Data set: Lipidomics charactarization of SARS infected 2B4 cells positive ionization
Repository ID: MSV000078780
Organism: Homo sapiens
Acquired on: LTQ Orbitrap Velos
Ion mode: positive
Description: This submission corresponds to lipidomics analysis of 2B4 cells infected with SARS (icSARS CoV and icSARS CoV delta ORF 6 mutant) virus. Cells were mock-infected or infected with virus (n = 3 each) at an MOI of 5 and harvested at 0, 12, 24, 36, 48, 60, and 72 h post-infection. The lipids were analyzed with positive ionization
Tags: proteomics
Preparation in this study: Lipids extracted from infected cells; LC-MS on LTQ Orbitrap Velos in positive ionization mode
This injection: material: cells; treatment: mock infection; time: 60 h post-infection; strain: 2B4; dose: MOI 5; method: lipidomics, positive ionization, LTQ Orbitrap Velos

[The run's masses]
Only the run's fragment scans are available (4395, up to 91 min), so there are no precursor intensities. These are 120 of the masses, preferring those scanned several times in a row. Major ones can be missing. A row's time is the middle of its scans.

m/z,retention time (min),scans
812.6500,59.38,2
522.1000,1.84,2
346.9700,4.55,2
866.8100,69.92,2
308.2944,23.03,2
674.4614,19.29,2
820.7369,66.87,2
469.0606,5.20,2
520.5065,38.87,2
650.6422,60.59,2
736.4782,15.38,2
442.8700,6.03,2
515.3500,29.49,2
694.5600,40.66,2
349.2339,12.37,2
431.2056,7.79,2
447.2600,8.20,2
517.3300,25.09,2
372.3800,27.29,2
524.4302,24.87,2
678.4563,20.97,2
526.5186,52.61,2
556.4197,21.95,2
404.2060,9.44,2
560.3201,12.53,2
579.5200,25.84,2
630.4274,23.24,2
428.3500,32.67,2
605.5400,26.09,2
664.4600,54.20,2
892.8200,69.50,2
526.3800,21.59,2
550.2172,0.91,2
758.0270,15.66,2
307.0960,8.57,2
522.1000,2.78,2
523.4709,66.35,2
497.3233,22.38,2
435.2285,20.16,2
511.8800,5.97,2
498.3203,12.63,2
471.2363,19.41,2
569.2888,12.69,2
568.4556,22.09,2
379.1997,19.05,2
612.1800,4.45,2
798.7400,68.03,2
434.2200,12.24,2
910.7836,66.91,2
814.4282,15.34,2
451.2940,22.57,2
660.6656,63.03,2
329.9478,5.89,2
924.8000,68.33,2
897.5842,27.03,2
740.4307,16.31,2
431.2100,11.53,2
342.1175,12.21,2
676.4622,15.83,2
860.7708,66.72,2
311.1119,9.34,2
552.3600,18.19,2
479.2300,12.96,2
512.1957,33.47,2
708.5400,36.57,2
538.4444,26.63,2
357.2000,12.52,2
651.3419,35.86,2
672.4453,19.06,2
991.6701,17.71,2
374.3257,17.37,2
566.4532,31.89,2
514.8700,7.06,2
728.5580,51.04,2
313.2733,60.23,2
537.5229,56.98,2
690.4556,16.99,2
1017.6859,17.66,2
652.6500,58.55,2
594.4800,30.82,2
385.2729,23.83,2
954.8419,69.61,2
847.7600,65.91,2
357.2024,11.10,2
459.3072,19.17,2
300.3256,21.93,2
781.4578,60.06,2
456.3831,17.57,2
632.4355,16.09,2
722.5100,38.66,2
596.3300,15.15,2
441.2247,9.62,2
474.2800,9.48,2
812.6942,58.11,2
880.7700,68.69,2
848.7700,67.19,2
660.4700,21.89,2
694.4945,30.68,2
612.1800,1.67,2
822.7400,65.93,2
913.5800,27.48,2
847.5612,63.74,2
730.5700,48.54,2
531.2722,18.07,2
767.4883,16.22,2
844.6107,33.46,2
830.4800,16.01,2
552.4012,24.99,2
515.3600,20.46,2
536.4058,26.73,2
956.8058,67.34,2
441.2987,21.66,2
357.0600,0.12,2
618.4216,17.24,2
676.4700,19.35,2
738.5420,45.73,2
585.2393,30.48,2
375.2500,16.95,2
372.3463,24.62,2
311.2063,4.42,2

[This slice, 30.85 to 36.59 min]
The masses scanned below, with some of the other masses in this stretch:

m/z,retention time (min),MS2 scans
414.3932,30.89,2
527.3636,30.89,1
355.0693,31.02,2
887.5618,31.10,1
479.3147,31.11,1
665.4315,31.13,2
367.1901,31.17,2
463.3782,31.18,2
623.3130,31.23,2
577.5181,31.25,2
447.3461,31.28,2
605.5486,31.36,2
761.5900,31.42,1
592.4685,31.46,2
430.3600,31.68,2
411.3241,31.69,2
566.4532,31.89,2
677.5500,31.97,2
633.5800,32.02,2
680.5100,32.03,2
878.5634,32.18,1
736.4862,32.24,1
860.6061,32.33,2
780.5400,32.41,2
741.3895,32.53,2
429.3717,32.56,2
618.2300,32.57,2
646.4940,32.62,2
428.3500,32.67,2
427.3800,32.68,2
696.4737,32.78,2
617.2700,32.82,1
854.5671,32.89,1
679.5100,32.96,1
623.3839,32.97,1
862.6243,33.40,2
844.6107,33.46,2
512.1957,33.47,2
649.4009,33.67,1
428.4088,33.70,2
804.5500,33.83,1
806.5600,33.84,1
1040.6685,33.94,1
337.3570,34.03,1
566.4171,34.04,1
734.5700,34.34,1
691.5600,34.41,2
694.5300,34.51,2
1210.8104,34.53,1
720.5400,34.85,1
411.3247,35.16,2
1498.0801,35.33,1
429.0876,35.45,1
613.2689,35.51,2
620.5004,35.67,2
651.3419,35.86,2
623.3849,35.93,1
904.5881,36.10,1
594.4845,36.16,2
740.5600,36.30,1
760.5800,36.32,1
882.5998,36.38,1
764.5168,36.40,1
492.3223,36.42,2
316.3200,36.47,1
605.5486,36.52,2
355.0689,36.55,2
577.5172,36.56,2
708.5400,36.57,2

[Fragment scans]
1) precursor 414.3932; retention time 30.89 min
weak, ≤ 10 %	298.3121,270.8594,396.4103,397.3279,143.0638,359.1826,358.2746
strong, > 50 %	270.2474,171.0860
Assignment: The ion is C25H52NO3+. This scan alone may not settle the call. Some main peaks are unassigned, so the spectrum may be mixed.

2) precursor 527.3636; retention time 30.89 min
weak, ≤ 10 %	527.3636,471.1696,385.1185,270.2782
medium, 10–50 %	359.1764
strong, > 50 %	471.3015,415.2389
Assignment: C33H52O3P+; most likely C33H51O3P as [M+H]+. No structure assigned. Confidence 0.82.
Possible structures for C33H51O3P [M+H]+ (probability):
  CC(C)(C)OP1Oc2c(cc(C(C)(C)C)cc2C(C)(C)C)Cc2cc(C(C)(C)C)cc(C(C)(C)C)c2O1 (0.12)
  CCCCOP1Oc2c(cc(C(C)(C)C)cc2C(C)(C)C)Cc2cc(C(C)(C)C)cc(C(C)(C)C)c2O1 (in silico) (0.10)
  CC(C)COP1Oc2c(cc(C(C)(C)C)cc2C(C)(C)C)Cc2cc(C(C)(C)C)cc(C(C)(C)C)c2O1 (0.07)
  CCC(C)OP1Oc2c(cc(C(C)(C)C)cc2C(C)(C)C)Cc2cc(C(C)(C)C)cc(C(C)(C)C)c2O1 (0.04)
  not listed (0.67)
Fragment ions:
  359.1764 = C21H28O3P+
  415.2389 = C25H36O3P+
  471.3015 = C29H44O3P+
  527.3636 = precursor

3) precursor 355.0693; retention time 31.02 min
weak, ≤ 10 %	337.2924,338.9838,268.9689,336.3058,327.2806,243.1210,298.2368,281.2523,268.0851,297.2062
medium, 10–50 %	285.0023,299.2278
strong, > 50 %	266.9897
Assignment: Likely siloxane background ion. This scan alone may not settle the call. Confidence 0.93.

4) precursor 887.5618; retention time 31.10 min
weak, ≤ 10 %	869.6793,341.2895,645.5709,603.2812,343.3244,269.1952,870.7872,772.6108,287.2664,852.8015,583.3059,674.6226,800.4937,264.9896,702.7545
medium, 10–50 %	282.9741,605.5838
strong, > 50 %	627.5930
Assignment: C45H85NaO13P+; most likely C45H85O13P as [M+Na]+. No structure assigned. Confidence 0.92. Class: Glycerophospholipids. This scan alone may not settle the call.

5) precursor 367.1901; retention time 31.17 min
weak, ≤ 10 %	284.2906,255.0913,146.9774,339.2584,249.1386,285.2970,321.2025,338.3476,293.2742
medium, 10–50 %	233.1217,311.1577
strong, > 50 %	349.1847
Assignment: The ion is C23H27O4+. This scan alone may not settle the call.

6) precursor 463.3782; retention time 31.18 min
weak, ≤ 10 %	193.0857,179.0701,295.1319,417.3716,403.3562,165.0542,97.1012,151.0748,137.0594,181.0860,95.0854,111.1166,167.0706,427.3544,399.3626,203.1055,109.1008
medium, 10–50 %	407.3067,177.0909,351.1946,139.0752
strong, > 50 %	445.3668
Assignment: C29H51O4+; most likely C29H50O4 as [M+H]+. No structure assigned. Confidence 0.83.
Possible structures for C29H50O4 [M+H]+ (probability):
  CC1=C(C)C(=O)C2(CCC(C)(O)CCCC(C)CCCC(C)CCCC(C)C)OC2(C)C1=O (0.12)
  Alpha-Tocospiro A, CC(=O)C1(O)C(C)=C(C)C(=O)C12CCC(C)(CCCC(C)CCCC(C)CCCC(C)C)O2 (0.11)
  CC1=C(CCC(C)(O)CCCC(C)CCCC(C)CCCC(C)C)C(=O)C2(C)OC2(C)C1=O (0.11)
  CC(=O)C12OC(C)(CCCC(C)CCCC(C)CCCC(C)C)CCC1(O)C(=O)C(C)=C2C (0.05)
  CC1=C2CCC(C)(CCCC(C)CCCC(C)CCCC(C)C)OC23OC3(C)C(C)(O)C1=O (0.03)
  not listed (0.58)
Fragment ions:
  139.0752 = C8H11O2+
  165.0542 = C9H9O3+
  177.0909 = C11H13O2+
  179.0701 = C10H11O3+
  193.0857 = C11H13O3+
  403.3562 = C27H47O2+
  417.3716 = C28H49O2+
  445.3668 = C29H49O3+

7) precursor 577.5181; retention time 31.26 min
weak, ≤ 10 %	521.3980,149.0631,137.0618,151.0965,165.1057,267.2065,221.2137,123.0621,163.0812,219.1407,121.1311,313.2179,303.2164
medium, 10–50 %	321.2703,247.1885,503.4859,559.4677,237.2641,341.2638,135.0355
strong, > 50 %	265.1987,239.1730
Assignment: The ion is C37H69O4+. This scan alone may not settle the call. Some main peaks are unassigned, so the spectrum may be mixed.

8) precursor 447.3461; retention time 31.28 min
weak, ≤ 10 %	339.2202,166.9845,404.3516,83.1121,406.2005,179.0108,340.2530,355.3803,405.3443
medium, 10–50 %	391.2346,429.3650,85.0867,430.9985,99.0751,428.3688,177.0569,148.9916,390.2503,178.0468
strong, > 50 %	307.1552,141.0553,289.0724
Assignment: Tentative composition C28H47O4+. This scan alone may not settle the call. Some main peaks are unassigned, so the spectrum may be mixed.

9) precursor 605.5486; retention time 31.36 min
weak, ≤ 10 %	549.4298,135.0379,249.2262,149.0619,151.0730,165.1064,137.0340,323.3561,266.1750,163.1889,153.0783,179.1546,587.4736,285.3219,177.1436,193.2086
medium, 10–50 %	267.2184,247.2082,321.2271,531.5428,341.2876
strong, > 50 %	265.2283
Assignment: The ion is C39H73O4+. This scan alone may not settle the call. Some main peaks are unassigned, so the spectrum may be mixed.

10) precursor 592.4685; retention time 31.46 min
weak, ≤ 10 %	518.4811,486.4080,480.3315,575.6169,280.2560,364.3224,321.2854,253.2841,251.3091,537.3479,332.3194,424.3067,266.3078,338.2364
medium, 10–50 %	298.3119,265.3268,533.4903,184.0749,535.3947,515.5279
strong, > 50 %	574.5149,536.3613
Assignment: The ion is C32H67NO6P+. This scan alone may not settle the call.

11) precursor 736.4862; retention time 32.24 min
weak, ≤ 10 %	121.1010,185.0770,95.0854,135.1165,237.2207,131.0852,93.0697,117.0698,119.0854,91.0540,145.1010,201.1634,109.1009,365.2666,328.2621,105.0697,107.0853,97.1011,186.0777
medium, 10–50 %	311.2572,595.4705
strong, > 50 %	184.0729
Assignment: The ion is C41H71NO8P+. Confidence 1.00. Class: Glycerophospholipids.
Fragment ions:
  95.0854 = C7H11+
  121.1010 = C9H13+
  184.0729 = C5H15NO4P+
  311.2572 = C19H35O3+
  595.4705 = C39H63O4+

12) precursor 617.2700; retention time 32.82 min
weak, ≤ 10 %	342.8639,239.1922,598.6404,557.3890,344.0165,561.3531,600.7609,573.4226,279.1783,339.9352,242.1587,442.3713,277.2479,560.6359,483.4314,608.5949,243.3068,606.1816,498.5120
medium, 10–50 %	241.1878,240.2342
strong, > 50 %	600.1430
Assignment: Tentative composition C30H36F7N4O2+. Some main peaks are unassigned, so the spectrum may be mixed.

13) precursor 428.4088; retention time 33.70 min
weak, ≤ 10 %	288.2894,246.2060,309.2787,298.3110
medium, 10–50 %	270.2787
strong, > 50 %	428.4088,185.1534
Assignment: The ion is C26H54NO3+. Confidence 0.91.
Fragment ions:
  185.1534 = C11H21O2+
  270.2787 = C17H36NO+
  428.4088 = precursor

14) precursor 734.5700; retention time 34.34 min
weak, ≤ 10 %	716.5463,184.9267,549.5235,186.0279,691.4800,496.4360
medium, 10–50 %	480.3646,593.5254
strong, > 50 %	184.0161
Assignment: Ranked ion formulas (unconfirmed): C40H81NO8P+ 0.20.

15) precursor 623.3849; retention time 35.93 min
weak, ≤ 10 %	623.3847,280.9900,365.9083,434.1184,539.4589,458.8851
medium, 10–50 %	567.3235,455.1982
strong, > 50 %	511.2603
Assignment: Losses from the precursor: C4H8 to 567.3235. Ranked ion formulas (unconfirmed): C45H51O2+ 0.18.

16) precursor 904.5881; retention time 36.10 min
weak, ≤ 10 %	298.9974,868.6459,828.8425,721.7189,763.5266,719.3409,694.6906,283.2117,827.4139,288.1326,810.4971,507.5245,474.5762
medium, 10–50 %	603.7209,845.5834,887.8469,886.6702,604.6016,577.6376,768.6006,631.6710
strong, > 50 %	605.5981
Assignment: Tentative composition C47H87NO13P+.

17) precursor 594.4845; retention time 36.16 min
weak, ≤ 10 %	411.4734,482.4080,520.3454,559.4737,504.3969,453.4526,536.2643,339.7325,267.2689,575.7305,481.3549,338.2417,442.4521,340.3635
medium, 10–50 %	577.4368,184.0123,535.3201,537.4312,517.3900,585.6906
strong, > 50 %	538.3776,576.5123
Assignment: The ion is C32H69NO6P+. This scan alone may not settle the call. Some main peaks are unassigned, so the spectrum may be mixed.

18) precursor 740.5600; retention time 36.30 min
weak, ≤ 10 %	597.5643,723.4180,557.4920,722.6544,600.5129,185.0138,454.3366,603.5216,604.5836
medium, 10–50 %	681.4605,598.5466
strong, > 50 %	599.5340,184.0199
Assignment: Likely the lipid PC O-34:4 (C42H78NO7P, [M+H]+). This scan alone may not settle the call. Confidence 0.80.

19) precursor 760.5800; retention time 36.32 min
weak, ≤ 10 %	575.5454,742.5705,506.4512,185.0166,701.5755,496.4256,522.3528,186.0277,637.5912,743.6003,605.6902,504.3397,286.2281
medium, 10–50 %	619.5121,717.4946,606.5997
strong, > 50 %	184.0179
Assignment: Tentative composition C42H83NO8P+. This scan alone may not settle the call. Some main peaks are unassigned, so the spectrum may be mixed.

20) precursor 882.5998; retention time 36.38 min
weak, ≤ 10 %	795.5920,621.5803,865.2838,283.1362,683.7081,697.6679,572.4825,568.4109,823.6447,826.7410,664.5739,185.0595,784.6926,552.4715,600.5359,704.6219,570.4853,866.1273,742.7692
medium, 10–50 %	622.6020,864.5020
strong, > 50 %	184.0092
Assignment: Tentative composition C52H85NO8P+. This scan alone may not settle the call.

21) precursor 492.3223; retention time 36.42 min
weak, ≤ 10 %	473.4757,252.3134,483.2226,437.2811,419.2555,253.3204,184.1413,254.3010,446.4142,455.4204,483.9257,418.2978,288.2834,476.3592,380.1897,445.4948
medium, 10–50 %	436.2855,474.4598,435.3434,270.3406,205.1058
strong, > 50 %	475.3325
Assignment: Tentative composition C28H47NO4P+. This ion alone may not settle the call. Some main peaks are unassigned, so the spectrum may be mixed.

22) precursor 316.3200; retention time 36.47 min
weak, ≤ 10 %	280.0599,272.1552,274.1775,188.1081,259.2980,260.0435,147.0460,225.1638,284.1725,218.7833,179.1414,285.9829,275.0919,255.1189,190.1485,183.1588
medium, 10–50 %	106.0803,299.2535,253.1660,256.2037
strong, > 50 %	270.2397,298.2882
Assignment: Tentative composition C19H42NO2+.

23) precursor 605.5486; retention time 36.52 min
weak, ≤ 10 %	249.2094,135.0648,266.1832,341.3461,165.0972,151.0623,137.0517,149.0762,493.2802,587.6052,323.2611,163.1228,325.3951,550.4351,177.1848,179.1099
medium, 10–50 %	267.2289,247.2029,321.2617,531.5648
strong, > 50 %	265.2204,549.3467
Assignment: The ion is C39H73O4+. This scan alone may not settle the call. Some main peaks are unassigned, so the spectrum may be mixed.

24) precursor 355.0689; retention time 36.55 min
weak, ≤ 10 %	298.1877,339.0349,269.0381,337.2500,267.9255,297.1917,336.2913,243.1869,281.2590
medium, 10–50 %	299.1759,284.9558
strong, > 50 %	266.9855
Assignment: Likely siloxane background ion. This scan alone may not settle the call. Confidence 0.93.

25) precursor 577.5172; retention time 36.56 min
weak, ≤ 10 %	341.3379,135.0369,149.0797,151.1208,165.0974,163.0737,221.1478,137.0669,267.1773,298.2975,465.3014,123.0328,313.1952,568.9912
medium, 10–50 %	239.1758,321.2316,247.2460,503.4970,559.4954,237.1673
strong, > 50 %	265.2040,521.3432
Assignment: The ion is C37H69O4+. This scan alone may not settle the call. Some main peaks are unassigned, so the spectrum may be mixed.

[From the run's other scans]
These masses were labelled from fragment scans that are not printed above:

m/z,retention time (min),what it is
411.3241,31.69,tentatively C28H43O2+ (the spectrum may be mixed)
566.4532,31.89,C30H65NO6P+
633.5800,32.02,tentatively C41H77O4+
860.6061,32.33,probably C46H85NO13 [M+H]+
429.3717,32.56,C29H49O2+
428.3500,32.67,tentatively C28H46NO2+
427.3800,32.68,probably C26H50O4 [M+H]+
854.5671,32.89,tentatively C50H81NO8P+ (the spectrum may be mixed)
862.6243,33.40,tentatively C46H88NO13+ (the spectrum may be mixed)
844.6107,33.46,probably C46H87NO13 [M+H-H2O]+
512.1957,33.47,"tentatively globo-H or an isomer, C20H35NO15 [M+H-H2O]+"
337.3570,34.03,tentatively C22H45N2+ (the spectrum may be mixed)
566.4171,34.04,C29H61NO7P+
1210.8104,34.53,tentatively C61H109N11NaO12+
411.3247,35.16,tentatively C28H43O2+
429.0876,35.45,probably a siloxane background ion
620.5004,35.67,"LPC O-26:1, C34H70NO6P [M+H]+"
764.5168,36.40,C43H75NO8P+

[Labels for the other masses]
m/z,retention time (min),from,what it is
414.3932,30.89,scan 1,probably C25H52NO3+ (the spectrum may be mixed)
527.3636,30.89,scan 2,probably C33H51O3P [M+H]+
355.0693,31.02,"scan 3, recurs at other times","probably a siloxane background ion (perhaps background, or a peak's tail)"
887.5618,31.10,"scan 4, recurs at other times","probably C45H85O13P [M+Na]+ (perhaps background, or a peak's tail)"
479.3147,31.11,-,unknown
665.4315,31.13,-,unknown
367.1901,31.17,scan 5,probably C23H27O4+
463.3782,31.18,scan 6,probably C29H50O4 [M+H]+
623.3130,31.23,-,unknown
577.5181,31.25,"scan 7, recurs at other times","probably C37H69O4+ (the spectrum may be mixed) (perhaps background, or a peak's tail)"
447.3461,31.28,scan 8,tentatively C28H47O4+ (the spectrum may be mixed)
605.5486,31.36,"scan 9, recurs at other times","probably C39H73O4+ (the spectrum may be mixed) (perhaps background, or a peak's tail)"
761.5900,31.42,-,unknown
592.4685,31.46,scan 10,probably C32H67NO6P+
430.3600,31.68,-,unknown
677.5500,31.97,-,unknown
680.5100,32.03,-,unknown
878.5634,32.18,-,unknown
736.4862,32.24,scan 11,C41H71NO8P+
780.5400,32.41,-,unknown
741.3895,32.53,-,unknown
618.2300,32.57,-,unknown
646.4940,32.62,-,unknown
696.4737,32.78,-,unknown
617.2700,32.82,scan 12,tentatively C30H36F7N4O2+ (the spectrum may be mixed)
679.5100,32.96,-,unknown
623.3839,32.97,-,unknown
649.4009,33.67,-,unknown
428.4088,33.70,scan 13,C26H54NO3+
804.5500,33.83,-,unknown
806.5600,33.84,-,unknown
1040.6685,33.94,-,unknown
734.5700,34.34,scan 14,unknown
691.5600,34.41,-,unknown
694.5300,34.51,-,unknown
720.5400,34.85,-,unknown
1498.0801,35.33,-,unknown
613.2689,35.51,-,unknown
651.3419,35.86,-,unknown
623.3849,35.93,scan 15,unknown
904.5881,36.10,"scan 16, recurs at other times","tentatively C47H87NO13P+ (perhaps background, or a peak's tail)"
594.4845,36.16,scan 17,probably C32H69NO6P+ (the spectrum may be mixed)
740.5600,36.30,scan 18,"likely PC O-34:4, C42H78NO7P [M+H]+"
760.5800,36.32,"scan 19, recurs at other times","tentatively C42H83NO8P+ (the spectrum may be mixed) (perhaps background, or a peak's tail)"
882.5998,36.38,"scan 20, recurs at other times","tentatively C52H85NO8P+ (perhaps background, or a peak's tail)"
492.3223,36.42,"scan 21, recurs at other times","tentatively C28H47NO4P+ (the spectrum may be mixed) (perhaps background, or a peak's tail)"
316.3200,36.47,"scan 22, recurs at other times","tentatively C19H42NO2+ (perhaps background, or a peak's tail)"
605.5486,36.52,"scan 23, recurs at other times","probably C39H73O4+ (the spectrum may be mixed) (perhaps background, or a peak's tail)"
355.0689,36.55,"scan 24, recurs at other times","probably a siloxane background ion (perhaps background, or a peak's tail)"
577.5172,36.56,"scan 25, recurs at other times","probably C37H69O4+ (the spectrum may be mixed) (perhaps background, or a peak's tail)"
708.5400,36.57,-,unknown